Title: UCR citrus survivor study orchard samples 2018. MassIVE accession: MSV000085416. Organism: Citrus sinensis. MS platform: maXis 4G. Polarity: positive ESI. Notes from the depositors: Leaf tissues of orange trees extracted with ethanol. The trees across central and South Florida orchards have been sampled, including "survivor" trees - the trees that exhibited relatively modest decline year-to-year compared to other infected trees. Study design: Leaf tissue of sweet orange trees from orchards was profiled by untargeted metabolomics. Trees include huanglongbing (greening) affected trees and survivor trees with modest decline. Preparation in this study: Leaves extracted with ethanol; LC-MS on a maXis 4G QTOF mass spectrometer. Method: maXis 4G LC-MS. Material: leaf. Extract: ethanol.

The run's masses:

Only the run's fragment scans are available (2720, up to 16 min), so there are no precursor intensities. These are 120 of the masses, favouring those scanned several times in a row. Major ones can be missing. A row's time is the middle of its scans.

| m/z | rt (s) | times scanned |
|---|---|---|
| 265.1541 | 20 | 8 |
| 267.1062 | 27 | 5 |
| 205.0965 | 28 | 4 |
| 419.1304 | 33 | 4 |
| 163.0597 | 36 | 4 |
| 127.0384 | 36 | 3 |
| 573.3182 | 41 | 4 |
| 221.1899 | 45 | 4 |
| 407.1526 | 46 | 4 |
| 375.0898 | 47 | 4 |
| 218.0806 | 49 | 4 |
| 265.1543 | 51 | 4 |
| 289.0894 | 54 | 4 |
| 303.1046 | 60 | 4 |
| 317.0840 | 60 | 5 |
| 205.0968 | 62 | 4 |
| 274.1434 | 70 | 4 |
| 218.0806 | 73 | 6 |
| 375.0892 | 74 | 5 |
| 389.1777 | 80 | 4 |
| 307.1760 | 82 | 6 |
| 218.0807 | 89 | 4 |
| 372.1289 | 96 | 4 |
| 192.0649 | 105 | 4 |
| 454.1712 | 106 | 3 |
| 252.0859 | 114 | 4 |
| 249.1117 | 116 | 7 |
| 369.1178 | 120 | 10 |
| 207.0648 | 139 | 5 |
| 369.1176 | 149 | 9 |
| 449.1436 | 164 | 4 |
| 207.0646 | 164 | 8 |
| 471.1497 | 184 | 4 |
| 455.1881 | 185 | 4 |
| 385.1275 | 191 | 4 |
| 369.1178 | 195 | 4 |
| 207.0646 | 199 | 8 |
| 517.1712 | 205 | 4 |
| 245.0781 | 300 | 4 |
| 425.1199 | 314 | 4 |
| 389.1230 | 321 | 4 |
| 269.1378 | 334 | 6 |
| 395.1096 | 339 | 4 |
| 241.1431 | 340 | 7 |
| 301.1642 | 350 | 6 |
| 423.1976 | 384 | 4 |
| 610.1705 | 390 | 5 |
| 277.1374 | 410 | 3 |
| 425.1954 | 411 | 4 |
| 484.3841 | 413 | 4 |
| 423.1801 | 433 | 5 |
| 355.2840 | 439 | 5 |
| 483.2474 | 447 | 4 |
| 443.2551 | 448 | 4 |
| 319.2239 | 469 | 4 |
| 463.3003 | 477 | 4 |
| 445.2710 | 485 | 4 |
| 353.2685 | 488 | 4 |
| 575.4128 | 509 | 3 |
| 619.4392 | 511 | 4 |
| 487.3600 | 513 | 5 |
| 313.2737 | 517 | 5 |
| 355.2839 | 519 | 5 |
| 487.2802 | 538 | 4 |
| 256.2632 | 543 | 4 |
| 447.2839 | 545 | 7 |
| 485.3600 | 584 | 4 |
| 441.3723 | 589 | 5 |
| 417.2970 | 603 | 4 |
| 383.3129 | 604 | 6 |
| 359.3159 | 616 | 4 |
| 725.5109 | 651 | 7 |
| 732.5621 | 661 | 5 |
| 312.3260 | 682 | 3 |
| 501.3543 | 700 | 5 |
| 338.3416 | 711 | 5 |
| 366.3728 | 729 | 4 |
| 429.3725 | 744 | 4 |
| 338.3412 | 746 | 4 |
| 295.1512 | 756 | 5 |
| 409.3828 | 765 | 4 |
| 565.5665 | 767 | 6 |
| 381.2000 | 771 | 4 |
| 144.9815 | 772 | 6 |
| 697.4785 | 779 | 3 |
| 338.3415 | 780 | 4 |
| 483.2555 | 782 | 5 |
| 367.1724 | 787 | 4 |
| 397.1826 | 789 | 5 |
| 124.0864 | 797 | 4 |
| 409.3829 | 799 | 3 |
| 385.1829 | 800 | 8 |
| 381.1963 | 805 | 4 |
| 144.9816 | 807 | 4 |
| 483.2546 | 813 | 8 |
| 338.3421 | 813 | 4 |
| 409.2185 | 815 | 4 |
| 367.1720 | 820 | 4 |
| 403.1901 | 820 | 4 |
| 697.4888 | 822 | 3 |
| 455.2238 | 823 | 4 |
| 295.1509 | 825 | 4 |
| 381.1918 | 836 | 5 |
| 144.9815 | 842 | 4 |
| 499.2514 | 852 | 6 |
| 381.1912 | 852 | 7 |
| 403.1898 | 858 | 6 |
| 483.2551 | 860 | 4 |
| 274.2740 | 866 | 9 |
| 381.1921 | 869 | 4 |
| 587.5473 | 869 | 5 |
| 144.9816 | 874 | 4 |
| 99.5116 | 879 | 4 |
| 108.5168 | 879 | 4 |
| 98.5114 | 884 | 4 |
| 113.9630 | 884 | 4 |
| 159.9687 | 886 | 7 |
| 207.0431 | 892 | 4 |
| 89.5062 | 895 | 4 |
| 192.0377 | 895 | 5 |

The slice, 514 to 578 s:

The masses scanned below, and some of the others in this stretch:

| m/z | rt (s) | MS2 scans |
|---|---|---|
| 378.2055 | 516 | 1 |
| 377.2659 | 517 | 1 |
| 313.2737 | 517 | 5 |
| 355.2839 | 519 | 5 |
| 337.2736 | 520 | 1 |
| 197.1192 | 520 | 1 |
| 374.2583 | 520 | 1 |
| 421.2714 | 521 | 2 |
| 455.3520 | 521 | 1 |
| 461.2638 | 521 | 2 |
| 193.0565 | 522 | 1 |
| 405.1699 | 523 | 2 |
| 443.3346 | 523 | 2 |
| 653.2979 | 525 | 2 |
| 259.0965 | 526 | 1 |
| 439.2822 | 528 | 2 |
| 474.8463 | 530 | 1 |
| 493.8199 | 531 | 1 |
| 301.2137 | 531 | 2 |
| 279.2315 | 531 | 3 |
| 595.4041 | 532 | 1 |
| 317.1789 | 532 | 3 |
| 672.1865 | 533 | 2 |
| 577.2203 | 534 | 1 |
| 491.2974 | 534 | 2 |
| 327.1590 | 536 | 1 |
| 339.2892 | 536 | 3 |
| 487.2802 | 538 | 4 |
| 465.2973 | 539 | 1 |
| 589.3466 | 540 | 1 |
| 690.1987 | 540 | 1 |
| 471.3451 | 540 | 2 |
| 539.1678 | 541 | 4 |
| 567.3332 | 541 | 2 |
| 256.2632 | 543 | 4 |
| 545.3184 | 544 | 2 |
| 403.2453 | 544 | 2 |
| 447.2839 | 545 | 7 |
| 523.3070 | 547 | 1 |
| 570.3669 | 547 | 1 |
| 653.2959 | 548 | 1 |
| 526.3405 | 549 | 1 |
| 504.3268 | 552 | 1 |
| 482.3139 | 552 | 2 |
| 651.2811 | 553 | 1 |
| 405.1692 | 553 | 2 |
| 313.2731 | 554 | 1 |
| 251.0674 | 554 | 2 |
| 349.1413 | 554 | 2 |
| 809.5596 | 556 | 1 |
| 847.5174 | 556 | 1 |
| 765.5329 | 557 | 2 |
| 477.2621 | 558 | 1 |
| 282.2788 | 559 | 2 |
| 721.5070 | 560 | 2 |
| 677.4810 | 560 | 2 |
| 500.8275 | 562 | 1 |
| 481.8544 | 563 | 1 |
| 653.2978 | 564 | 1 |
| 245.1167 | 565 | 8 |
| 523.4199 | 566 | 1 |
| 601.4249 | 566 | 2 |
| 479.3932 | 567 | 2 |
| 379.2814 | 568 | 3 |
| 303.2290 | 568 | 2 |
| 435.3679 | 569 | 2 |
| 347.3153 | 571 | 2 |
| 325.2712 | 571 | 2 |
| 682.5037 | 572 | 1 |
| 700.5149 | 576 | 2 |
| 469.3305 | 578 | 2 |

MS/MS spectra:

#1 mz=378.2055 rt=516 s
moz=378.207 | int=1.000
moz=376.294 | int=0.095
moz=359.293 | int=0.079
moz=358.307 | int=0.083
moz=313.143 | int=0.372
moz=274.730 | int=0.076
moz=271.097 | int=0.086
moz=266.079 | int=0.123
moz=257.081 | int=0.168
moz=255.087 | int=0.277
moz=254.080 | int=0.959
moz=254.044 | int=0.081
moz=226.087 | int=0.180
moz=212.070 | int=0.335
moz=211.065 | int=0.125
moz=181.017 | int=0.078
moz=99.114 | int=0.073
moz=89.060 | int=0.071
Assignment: Tentative composition C24H28NO3+. Estimated probability 0.81.
Possible structures for C24H27NO3 [M+H]+ (probability):
- 13% COc1ccc2c([nH]c3cc(O)c(C=O)cc32)c1CC=C(C)CCC=C(C)C
- 13% COc1ccc2c3c([nH]c2c1CC=C(C)CCC=C(C)C)C(=O)C=C(C)C3=O
- 74% none of these
Annotated peaks:
- 212.070 = C13H10NO2+ (C11H18O lost)
- 226.087 = C14H12NO2+ (C10H16O lost)
- 254.080 = C15H12NO3+ (C9H16 lost)
- 255.087 = C15H13NO3+•
- 266.079 = C16H12NO3+ (C8H16 lost)
- 313.143 = C22H19NO+•
- 378.207 = C24H28NO3+ (precursor)

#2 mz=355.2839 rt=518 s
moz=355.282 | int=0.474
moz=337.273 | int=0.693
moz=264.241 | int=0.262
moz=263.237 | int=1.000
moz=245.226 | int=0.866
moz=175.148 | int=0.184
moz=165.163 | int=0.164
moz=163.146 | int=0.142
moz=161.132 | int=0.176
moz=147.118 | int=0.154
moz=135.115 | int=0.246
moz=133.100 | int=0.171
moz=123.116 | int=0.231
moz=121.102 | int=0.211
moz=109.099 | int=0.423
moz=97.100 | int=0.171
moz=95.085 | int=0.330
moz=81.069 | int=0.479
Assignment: MG 18:2, C21H38O4, [M+H]+ (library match). Belongs to monoacylglycerol.
Annotated peaks:
- 81.069 = C6H9+
- 95.085 = C7H11+
- 97.100 = C7H13+
- 123.116 = C9H15+
- 133.100 = C10H13+
- 135.115 = C10H15+
- 161.132 = C12H17+
- 163.146 = C12H19+ (C9H20O4 lost)
- 165.163 = C12H21+ (C9H18O4 lost)
- 175.148 = C13H19+
- 245.226 = C18H29+
- 263.237 = C18H31O+ (C3H8O3 lost)
- 337.273 = C21H37O3+ (H2O lost)
- 355.282 = C21H39O4+ (precursor)

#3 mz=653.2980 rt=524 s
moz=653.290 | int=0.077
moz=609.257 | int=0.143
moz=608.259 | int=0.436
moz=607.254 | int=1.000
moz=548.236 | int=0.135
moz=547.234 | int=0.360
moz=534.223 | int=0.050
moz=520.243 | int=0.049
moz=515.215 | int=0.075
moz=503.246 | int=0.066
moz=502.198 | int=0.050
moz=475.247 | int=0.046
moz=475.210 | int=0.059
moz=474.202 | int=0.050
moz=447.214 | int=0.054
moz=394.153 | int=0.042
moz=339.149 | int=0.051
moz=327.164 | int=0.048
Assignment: C37H41N4O7+; most likely C37H40N4O7 as [M+H]+. No structure assigned. Estimated probability 0.94. Likely class: Tetrapyrroles and derivatives.
Annotated peaks:
- 327.164 = C14H23N4O5+
- 339.149 = C23H19N2O+
- 394.153 = C25H20N3O2+
- 503.246 = C25H35N4O7+ (C12H6 lost)
- 515.215 = C30H31N2O6+ (C7H10N2O lost)
- 547.234 = C33H31N4O4+ (C4H10O3 lost)
- 607.254 = C35H35N4O6+ (C2H6O lost)
- 653.290 = C37H41N4O7+ (precursor)

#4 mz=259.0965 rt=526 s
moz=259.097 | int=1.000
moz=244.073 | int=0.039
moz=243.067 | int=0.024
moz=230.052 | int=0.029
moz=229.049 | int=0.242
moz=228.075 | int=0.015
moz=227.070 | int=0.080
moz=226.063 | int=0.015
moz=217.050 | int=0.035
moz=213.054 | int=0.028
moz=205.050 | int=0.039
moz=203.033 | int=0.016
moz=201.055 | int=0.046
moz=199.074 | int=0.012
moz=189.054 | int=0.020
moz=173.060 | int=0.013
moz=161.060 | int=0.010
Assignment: Composition C15H15O4+; not identified further. Estimated probability 1.00. Likely class: Coumarins and derivatives.
Annotated peaks:
- 189.054 = C11H9O3+ (C4H6O lost)
- 199.074 = C13H11O2+ (C2H4O2 lost)
- 201.055 = C12H9O3+ (C3H6O lost)
- 203.033 = C11H7O4+ (C4H8 lost)
- 213.054 = C13H9O3+ (C2H6O lost)
- 217.050 = C12H9O4+ (C3H6 lost)
- 227.070 = C14H11O3+ (CH4O lost)
- 229.049 = C13H9O4+ (C2H6 lost)
- 244.073 = C14H12O4+•
- 259.097 = C15H15O4+ (precursor)

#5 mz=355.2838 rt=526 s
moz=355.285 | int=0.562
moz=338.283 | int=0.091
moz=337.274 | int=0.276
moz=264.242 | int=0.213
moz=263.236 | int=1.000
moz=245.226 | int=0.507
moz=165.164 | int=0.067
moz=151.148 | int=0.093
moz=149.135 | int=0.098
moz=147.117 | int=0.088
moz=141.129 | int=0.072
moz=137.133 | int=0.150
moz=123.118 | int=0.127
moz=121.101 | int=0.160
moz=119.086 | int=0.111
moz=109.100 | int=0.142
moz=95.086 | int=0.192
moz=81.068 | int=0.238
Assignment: MG 18:2, C21H38O4, [M+H]+ (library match). Class: monoacylglycerol.
Annotated peaks:
- 81.068 = C6H9+
- 95.086 = C7H11+
- 109.100 = C8H13+
- 121.101 = C9H13+
- 137.133 = C10H17+
- 147.117 = C11H15+
- 151.148 = C11H19+
- 165.164 = C12H21+ (C9H18O4 lost)
- 245.226 = C18H29+
- 263.236 = C18H31O+ (C3H8O3 lost)
- 337.274 = C21H37O3+ (H2O lost)
- 355.285 = C21H39O4+ (precursor)

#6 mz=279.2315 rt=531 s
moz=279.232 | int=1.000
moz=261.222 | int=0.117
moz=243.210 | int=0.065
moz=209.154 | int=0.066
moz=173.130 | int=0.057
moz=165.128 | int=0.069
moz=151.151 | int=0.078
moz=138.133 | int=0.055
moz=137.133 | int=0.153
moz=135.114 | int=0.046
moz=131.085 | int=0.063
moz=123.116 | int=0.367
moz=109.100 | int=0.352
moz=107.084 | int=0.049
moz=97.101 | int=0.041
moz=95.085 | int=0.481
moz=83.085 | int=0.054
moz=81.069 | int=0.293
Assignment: Composition C18H31O2+; not identified further. Estimated probability 1.00. Likely class: Fatty Acyls.
Annotated peaks:
- 81.069 = C6H9+ (C12H22O2 lost)
- 83.085 = C6H11+ (C12H20O2 lost)
- 95.085 = C7H11+ (C11H20O2 lost)
- 97.101 = C7H13+ (C11H18O2 lost)
- 107.084 = C8H11+ (C10H20O2 lost)
- 109.100 = C8H13+ (C10H18O2 lost)
- 123.116 = C9H15+ (C9H16O2 lost)
- 131.085 = C10H11+
- 137.133 = C10H17+ (C8H14O2 lost)
- 209.154 = C13H21O2+ (C5H10 lost)
- 243.210 = C18H27+ (2 H2O lost)
- 261.222 = C18H29O+ (H2O lost)
- 279.232 = C18H31O2+ (precursor)

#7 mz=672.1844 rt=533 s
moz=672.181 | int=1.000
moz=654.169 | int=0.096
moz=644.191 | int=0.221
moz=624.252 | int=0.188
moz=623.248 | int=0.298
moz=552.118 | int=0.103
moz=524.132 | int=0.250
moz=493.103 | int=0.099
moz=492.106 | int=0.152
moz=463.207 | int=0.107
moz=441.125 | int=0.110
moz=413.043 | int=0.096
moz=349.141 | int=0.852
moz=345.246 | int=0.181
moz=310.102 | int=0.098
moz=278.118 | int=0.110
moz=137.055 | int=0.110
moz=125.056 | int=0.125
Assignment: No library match. No confident formula. Precursor loses H2O to 654.169, CO to 644.191.

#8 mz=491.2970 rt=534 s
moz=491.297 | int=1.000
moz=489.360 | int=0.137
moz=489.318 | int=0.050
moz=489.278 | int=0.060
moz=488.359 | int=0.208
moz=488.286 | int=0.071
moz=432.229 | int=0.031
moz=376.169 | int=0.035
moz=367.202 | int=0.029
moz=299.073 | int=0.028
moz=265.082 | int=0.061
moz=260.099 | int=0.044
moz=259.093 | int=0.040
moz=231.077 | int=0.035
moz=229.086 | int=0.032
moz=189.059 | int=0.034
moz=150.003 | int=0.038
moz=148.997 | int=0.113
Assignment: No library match. No confident formula.

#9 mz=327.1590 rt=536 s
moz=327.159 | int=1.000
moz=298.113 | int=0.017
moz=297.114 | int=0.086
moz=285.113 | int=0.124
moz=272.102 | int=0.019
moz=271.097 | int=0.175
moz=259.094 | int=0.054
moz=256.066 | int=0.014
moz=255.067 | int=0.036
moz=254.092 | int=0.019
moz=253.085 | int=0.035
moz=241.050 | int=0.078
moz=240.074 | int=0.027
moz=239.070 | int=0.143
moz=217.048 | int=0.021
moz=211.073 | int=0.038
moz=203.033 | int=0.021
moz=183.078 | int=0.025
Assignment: C20H23O4+; most likely C20H22O4 as [M+H]+. No structure assigned. Estimated probability 0.99.
Possible structures for C20H22O4 [M+H]+ (probability):
- 29% Dentatin, C=CC(C)(C)c1c2c(c(OC)c3ccc(=O)oc13)C=CC(C)(C)O2
- 17% C=CC(C)(C)c1c(OC)c2c(c3ccc(=O)oc13)OC(C)(C)C=C2
- 54% none of these
Annotated peaks:
- 203.033 = C11H7O4+ (C9H16 lost)
- 211.073 = C14H11O2+ (C6H12O2 lost)
- 217.048 = C12H9O4+ (C8H14 lost)
- 239.070 = C15H11O3+ (C5H12O lost)
- 241.050 = C14H9O4+ (C6H14 lost)
- 253.085 = C16H13O3+ (C4H10O lost)
- 254.092 = C16H14O3+•
- 259.094 = C15H15O4+ (C5H8 lost)
- 271.097 = C16H15O4+ (C4H8 lost)
- 327.159 = C20H23O4+ (precursor)

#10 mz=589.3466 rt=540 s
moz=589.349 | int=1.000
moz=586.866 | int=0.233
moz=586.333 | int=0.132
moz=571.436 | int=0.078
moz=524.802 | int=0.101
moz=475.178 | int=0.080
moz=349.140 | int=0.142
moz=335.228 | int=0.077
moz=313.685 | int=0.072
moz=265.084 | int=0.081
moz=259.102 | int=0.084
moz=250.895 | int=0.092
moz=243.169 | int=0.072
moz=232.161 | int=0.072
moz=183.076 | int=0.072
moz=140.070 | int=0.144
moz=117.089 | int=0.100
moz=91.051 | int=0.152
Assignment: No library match. No confident formula.

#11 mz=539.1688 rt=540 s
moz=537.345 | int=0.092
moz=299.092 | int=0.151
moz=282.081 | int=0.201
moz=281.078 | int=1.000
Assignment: Composition C30H28NaO8+; not identified further. Estimated probability 0.99.
Annotated peaks:
- 299.092 = C17H15O5+

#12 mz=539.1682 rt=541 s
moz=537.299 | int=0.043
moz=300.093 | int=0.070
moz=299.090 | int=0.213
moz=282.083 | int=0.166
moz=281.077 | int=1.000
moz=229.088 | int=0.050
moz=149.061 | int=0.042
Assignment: Composition C30H28NaO8+; not identified further. Estimated probability 0.99.
Annotated peaks:
- 281.077 = C15H14NaO4+
- 299.090 = C17H15O5+

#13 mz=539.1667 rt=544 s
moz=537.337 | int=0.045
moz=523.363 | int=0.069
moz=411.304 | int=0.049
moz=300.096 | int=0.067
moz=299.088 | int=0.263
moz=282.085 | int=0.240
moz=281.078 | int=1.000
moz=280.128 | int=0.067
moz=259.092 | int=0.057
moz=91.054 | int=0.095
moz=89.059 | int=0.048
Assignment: Composition C30H28NaO8+; not identified further. Estimated probability 0.99.
Annotated peaks:
- 91.054 = C7H7+
- 259.092 = C13H16NaO4+
- 282.085 = C15H15NaO4+•
- 299.088 = C15H16NaO5+

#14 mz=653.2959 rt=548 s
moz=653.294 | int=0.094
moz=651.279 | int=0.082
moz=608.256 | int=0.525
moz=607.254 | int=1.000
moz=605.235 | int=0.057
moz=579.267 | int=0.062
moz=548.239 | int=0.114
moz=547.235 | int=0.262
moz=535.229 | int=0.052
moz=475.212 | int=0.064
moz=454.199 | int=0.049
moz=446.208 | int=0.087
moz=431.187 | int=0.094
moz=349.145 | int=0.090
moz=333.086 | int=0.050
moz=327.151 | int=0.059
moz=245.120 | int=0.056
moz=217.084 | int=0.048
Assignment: Tentative composition C37H41N4O7+. Estimated probability 0.63. Likely class: Tetrapyrroles and derivatives.
Annotated peaks:
- 333.086 = C19H13N2O4+
- 431.187 = C28H23N4O+
- 454.199 = C29H28NO4+ (C8H13N3O3 lost)
- 547.235 = C33H31N4O4+ (C4H10O3 lost)
- 605.235 = C35H33N4O6+
- 607.254 = C35H35N4O6+ (C2H6O lost)
- 608.256 = C35H36N4O6+•
- 653.294 = C37H41N4O7+ (precursor)

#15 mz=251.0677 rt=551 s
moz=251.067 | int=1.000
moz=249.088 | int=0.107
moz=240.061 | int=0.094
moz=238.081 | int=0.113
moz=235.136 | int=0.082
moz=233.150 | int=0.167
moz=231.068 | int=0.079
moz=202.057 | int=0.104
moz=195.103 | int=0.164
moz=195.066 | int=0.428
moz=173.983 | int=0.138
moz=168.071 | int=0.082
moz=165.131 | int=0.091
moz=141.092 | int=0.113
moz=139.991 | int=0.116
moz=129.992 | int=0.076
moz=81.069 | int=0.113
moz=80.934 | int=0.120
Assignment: Composition C14H12NaO3+; not identified further. This ion alone may not settle the call. Some main peaks are unassigned, so the spectrum may be mixed.

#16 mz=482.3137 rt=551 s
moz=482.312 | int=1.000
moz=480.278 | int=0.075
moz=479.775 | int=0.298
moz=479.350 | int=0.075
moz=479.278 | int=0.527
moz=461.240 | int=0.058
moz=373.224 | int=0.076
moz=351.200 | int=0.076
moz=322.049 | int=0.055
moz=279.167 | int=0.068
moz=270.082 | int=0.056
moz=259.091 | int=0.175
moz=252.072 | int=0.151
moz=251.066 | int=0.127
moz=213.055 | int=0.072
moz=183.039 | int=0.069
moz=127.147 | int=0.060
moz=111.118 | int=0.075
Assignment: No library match. No confident formula. Low-mass fragments fit 127.147 C9H19+.

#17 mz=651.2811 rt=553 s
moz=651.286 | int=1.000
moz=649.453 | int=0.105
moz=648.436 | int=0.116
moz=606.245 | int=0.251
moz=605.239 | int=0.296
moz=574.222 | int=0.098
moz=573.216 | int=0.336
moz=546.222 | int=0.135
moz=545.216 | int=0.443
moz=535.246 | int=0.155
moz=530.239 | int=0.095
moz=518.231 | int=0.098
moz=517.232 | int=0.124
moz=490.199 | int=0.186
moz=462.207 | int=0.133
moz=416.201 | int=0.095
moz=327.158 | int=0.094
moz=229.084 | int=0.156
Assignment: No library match. Candidate ion formulas, none certain: C40H40N2NaO5+, score 0.15. Precursor loses C2H6O to 605.239.

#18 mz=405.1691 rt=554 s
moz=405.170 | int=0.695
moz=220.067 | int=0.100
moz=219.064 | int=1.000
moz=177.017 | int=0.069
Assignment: C25H25O5+; most likely C25H24O5 as [M+H]+. No structure assigned. Estimated probability 0.96.
Possible structures for C25H24O5 [M+H]+ (probability):
- 25% CC1(C)C=Cc2cc(C3CC(=O)c4c(O)cc5c(c4O3)C=CC(C)(C)O5)ccc2O1
- 8% CC1(C)C=Cc2cc(C3CC(=O)c4c(cc5c(c4O)C=CC(C)(C)O5)O3)ccc2O1 (in silico)
- 67% none of these
Annotated peaks:
- 177.017 = C9H5O4+
- 219.064 = C12H11O4+ (C13H14O lost)
- 405.170 = C25H25O5+ (precursor)

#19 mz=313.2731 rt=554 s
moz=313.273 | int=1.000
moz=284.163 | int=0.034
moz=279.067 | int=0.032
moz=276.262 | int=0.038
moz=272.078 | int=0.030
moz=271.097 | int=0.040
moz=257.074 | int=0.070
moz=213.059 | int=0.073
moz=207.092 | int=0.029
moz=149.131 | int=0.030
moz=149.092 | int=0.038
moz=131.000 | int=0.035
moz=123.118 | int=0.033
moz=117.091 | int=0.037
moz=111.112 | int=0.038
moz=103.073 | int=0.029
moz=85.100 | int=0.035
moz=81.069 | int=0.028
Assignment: Tentative composition C19H37O3+.

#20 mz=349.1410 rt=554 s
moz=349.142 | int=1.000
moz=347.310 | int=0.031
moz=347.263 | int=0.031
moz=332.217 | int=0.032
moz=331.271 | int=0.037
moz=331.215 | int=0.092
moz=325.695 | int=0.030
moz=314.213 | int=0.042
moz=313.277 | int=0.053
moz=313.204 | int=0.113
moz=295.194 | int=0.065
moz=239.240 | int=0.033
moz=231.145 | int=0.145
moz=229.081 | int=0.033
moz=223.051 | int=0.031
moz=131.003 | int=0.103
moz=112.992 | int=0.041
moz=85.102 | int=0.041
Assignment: Tentative composition C20H22NaO4+. This scan alone may not settle the call.

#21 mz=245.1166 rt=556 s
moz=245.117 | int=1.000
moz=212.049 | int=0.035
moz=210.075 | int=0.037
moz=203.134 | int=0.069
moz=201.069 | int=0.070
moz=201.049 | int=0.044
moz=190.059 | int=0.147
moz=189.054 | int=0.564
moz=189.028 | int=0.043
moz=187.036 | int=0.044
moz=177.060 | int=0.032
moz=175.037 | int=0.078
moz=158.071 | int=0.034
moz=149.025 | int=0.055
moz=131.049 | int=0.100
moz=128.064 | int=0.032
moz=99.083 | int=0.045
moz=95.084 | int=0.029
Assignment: C15H17O3+; most likely C15H16O3 as [M+H]+. No structure assigned. Estimated probability 0.90. Likely class: Coumarins and derivatives.
Possible structures (probability):
- 25% Osthole, COc1ccc2ccc(=O)oc2c1CC=C(C)C as [M+H]+
- 4% Osthol, COc1ccc2ccc(=O)oc2c1CCC(C)(C)O as [M+H-H2O]+
- 4% 7-methoxy-8-pent-2-enylchromen-2-one, CCC=CCc1c(OC)ccc2ccc(=O)oc12 as [M+H]+
- 4% 7-methoxy-8-(3-methylbut-3-enyl)chromen-2-one, C=C(C)CCc1c(OC)ccc2ccc(=O)oc12 as [M+H]+
- 63% none of these
Annotated peaks:
- 95.084 = C7H11+ (C8H6O3 lost)
- 131.049 = C9H7O+ (C6H10O2 lost)
- 175.037 = C10H7O3+ (C5H10 lost)
- 189.054 = C11H9O3+ (C4H8 lost)
- 245.117 = C15H17O3+ (precursor)

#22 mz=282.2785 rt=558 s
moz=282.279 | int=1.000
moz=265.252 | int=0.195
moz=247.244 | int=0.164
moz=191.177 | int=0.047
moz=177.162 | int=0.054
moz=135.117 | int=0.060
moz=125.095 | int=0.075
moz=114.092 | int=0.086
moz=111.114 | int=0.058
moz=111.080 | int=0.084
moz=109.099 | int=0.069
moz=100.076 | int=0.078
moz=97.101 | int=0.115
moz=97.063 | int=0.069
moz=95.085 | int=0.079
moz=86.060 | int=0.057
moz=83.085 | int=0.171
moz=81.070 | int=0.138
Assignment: A weak lead: FA 18:1 amide, C18H35NO, [M+H]+. Estimated probability 0.52.
Annotated peaks:
- 81.070 = C6H9+
- 83.085 = C6H11+ (C12H25NO lost)
- 86.060 = C4H8NO+ (C14H28 lost)
- 95.085 = C7H11+ (C11H25NO lost)
- 97.101 = C7H13+ (C11H23NO lost)
- 100.076 = C5H10NO+ (C13H26 lost)
- 111.080 = C7H11O+ (C11H25N lost)
- 125.095 = C8H13O+ (C10H23N lost)
- 135.117 = C10H15+
- 265.252 = C18H33O+ (NH3 lost)
- 282.279 = C18H36NO+ (precursor)

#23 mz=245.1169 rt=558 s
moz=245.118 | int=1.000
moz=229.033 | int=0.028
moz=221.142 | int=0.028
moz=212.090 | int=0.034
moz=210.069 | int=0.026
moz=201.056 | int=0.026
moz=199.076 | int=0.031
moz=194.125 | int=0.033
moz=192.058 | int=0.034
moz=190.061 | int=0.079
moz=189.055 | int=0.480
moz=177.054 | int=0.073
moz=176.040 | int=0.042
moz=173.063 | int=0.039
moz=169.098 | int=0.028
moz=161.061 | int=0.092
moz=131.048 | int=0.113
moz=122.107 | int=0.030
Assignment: Composition C15H17O3+; not identified further. Estimated probability 1.00.
Possible structures for C15H16O3 [M+H]+ (probability):
- 10% Osthole, COc1ccc2ccc(=O)oc2c1CC=C(C)C
- 9% 7-methoxy-8-(3-methylbut-3-enyl)chromen-2-one, C=C(C)CCc1c(OC)ccc2ccc(=O)oc12
- 81% none of these
Annotated peaks:
- 131.048 = C9H7O+ (C6H10O2 lost)
- 177.054 = C10H9O3+ (C5H8 lost)
- 189.055 = C11H9O3+ (C4H8 lost)
- 199.076 = C13H11O2+ (C2H6O lost)
- 245.118 = C15H17O3+ (precursor)

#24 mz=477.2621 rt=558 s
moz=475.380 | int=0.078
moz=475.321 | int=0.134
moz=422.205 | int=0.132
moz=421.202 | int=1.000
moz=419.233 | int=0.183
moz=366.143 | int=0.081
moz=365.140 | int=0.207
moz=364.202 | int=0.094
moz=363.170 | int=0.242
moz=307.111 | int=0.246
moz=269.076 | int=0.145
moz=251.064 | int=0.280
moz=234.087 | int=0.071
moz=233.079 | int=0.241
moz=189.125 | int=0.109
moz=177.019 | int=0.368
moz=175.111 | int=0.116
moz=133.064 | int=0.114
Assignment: [M+H]+ of C30H36O5; a weak lead is CC(C)=CCc1cc(C2CC(=O)c3c(O)c(CC=C(C)C)c(O)c(CC=C(C)C)c3O2)ccc1O or something close to it. Estimated probability 0.52. Likely class: Flavonoids. This scan alone may not settle the call.
Possible structures for C30H36O5 [M+H]+ (probability):
- 39% CC(C)=CCc1cc(C2CC(=O)c3c(O)c(CC=C(C)C)c(O)c(CC=C(C)C)c3O2)ccc1O
- 3% CC(C)=CCc1ccc(C2CC(=O)c3c(O)c(CC=C(C)C)c(O)c(CC=C(C)C)c3O2)cc1O
- 58% none of these
Annotated peaks:
- 133.064 = C9H9O+
- 175.111 = C12H15O+
- 177.019 = C9H5O4+
- 233.079 = C13H13O4+
- 421.202 = C26H29O5+ (C4H8 lost)

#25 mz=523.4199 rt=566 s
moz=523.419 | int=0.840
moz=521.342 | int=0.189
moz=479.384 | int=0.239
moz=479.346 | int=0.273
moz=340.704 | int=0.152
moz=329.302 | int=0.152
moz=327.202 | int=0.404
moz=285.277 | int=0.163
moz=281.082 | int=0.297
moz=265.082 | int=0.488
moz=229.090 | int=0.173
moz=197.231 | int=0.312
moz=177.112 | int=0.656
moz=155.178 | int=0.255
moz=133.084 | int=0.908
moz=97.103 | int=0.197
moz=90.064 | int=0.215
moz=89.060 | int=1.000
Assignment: C28H59O8+; most likely C28H58O8 as [M+H]+. No structure assigned.

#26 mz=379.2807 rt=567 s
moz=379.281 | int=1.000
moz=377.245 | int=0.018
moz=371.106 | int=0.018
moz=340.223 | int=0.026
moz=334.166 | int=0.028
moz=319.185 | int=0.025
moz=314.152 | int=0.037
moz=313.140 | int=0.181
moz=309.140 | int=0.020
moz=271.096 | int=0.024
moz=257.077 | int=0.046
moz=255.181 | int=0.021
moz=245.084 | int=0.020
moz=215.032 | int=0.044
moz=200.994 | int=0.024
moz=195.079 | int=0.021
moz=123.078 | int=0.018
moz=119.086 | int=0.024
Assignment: Tentative composition C23H39O4+. This scan alone may not settle the call.

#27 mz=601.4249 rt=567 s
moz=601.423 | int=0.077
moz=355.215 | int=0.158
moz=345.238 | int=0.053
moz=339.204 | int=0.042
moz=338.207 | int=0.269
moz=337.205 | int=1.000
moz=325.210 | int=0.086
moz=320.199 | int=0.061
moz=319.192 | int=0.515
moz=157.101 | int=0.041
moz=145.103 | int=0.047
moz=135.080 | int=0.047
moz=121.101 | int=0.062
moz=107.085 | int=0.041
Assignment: Composition C40H57O4+; not identified further. This scan alone may not settle the call. Some main peaks are unassigned, so the spectrum may be mixed.

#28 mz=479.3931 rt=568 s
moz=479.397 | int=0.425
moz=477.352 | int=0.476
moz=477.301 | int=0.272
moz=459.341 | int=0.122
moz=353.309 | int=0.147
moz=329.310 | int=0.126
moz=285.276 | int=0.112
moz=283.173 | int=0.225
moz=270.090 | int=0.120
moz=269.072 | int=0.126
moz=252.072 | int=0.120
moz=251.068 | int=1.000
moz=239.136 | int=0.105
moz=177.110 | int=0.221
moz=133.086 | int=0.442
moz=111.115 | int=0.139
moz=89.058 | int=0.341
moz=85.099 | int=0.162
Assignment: C26H55O7+; most likely C26H54O7 as [M+H]+. No structure assigned.

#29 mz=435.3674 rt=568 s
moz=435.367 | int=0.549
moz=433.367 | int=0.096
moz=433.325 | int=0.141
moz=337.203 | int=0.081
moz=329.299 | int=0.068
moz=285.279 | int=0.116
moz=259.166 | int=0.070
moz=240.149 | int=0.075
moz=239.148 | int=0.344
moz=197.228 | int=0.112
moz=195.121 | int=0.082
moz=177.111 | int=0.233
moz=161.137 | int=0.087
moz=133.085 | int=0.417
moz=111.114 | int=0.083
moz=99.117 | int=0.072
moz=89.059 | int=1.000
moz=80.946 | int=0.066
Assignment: C24H51O6+; most likely C24H50O6 as [M+H]+. No structure assigned. Estimated probability 0.92. Likely class: Organooxygen compounds.
Possible structures for C24H50O6 [M+H]+ (probability):
- 47% CCCCCCCCCCCCCCOCCOCCOCCOCCOCCO
- 53% none of these
Annotated peaks:
- 99.117 = C7H15+
- 195.121 = C8H19O5+
- 239.148 = C10H23O6+ (C14H28 lost)
- 285.279 = C18H37O2+ (C6H14O4 lost)
- 435.367 = C24H51O6+ (precursor)

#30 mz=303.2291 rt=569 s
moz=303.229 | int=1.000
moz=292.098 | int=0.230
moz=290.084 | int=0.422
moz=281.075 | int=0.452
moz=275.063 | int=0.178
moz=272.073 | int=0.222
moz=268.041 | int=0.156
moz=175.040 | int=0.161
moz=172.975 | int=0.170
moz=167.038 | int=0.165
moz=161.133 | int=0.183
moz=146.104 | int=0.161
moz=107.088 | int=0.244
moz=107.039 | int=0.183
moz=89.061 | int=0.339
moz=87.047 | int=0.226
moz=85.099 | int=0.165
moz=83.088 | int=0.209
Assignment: Composition C18H32NaO2+; not identified further. This ion alone may not settle the call. Some main peaks are unassigned, so the spectrum may be mixed.

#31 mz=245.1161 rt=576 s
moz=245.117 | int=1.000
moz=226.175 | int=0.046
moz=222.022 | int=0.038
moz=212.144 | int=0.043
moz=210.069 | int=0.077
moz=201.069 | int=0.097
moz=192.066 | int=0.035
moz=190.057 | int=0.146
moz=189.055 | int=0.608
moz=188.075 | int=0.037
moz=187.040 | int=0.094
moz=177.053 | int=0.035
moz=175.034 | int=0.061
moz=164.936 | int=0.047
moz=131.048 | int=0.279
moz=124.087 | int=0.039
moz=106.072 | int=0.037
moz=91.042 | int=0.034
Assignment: [M+H]+ of C15H16O3; best candidate, uncertain: Osthole, COc1ccc2ccc(=O)oc2c1CC=C(C)C. Estimated probability 0.57. Likely class: Coumarins and derivatives.
Possible structures for C15H16O3 [M+H]+ (probability):
- 57% Osthole, COc1ccc2ccc(=O)oc2c1CC=C(C)C
- 5% 7-methoxy-8-pent-2-enylchromen-2-one, CCC=CCc1c(OC)ccc2ccc(=O)oc12
- 4% 7-methoxy-8-(3-methylbut-3-enyl)chromen-2-one, C=C(C)CCc1c(OC)ccc2ccc(=O)oc12
- 34% none of these
Annotated peaks:
- 131.048 = C9H7O+ (C6H10O2 lost)
- 177.053 = C10H9O3+ (C5H8 lost)
- 189.055 = C11H9O3+ (C4H8 lost)
- 245.117 = C15H17O3+ (precursor)

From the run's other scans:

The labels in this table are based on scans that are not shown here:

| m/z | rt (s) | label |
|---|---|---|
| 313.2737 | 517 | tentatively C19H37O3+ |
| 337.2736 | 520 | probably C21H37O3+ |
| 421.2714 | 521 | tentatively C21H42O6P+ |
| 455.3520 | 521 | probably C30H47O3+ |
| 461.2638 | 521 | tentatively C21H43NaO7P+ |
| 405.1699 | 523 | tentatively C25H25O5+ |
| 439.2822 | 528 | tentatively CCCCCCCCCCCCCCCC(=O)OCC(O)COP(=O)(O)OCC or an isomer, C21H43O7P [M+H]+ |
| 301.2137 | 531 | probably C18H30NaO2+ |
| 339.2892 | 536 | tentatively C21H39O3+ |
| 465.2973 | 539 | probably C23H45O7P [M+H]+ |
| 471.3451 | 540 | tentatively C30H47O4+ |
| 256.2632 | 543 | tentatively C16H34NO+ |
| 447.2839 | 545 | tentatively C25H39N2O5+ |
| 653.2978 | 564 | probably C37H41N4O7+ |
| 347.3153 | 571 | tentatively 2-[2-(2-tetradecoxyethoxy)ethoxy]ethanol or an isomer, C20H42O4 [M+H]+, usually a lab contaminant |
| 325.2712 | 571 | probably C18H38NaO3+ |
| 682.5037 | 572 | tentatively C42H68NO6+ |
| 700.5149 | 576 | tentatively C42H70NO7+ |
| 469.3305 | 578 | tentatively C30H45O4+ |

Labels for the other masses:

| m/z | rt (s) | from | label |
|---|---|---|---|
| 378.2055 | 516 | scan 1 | tentatively C24H28NO3+ |
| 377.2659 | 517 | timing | probably [M+Na]+ of the molecule that gives 355.2839 (putatively MG 18:2) |
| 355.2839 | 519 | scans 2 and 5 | putatively MG 18:2, C21H38O4 [M+H]+ |
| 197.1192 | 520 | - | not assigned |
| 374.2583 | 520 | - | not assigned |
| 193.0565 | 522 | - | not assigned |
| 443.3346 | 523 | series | probably an ethoxylated polymer, one of a series 44.026 Da apart in neutral mass |
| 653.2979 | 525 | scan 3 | probably C37H40N4O7 [M+H]+ |
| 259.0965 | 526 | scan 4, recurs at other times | C15H15O4+ (perhaps background, or a peak's tail) |
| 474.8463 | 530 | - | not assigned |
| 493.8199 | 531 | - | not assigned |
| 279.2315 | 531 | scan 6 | C18H31O2+ |
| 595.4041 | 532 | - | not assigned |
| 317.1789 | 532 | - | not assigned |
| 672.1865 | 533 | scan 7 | not assigned |
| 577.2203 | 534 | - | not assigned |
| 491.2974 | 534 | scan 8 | not assigned |
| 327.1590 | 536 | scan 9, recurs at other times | probably C20H22O4 [M+H]+ (perhaps background, or a peak's tail) |
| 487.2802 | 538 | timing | probably [M+Na]+ of the molecule that gives 465.2973 (C23H45O7P) |
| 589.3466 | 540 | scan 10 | not assigned |
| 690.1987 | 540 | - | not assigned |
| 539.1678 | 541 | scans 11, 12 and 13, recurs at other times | C30H28NaO8+ (perhaps background, or a peak's tail) |
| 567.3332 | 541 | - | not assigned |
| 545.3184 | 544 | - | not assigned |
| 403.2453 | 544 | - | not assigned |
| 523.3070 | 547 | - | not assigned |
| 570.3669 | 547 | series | probably an ethoxylated polymer, one of a series 44.026 Da apart in neutral mass |
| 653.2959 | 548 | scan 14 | tentatively C37H41N4O7+ |
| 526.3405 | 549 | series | probably an ethoxylated polymer, one of a series 44.026 Da apart in neutral mass |
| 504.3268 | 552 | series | probably an ethoxylated polymer, one of a series 44.026 Da apart in neutral mass |
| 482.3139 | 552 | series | probably an ethoxylated polymer, one of a series 44.026 Da apart in neutral mass |
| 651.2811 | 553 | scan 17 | not assigned |
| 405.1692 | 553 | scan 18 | probably C25H24O5 [M+H]+ |
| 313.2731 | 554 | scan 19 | tentatively C19H37O3+ |
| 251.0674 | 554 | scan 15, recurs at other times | probably C14H12NaO3+ (the spectrum may be mixed) (perhaps background, or a peak's tail) |
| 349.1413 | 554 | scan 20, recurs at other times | tentatively C20H22NaO4+ (perhaps background, or a peak's tail) |
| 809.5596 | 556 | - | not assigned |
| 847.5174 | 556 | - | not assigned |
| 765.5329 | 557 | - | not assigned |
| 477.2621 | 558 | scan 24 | tentatively CC(C)=CCc1cc(C2CC(=O)c3c(O)c(CC=C(C)C)c(O)c(CC=C(C)C)c3O2)ccc1O or an isomer, C30H36O5 [M+H]+ |
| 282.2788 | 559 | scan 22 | tentatively FA 18:1 amide, C18H35NO [M+H]+, usually a lab contaminant |
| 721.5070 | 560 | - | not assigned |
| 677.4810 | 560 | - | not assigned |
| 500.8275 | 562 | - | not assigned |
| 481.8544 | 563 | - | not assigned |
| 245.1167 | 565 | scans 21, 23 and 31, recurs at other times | tentatively Osthole, C15H16O3 [M+H]+ (perhaps background, or a peak's tail) |
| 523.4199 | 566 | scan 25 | probably C28H58O8 [M+H]+, in a PEG-type series, so probably a contaminant |
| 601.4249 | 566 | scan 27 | probably C40H57O4+ (the spectrum may be mixed) |
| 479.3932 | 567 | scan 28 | probably C26H54O7 [M+H]+, in a PEG-type series, so probably a contaminant |
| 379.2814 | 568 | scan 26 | tentatively C23H39O4+ |
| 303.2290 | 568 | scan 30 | probably C18H32NaO2+ (the spectrum may be mixed) |
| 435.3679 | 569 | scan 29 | probably C24H50O6 [M+H]+, in a PEG-type series, so probably a contaminant |

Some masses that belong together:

- At 519 s, 2 masses probably come from one molecule, putatively MG 18:2 (C21H38O4): 355.2839 [M+H]+ and 377.2659 [M+Na]+.
- At 539 s, 2 masses probably come from one molecule, C23H45O7P: 465.2973 [M+H]+ and 487.2802 [M+Na]+.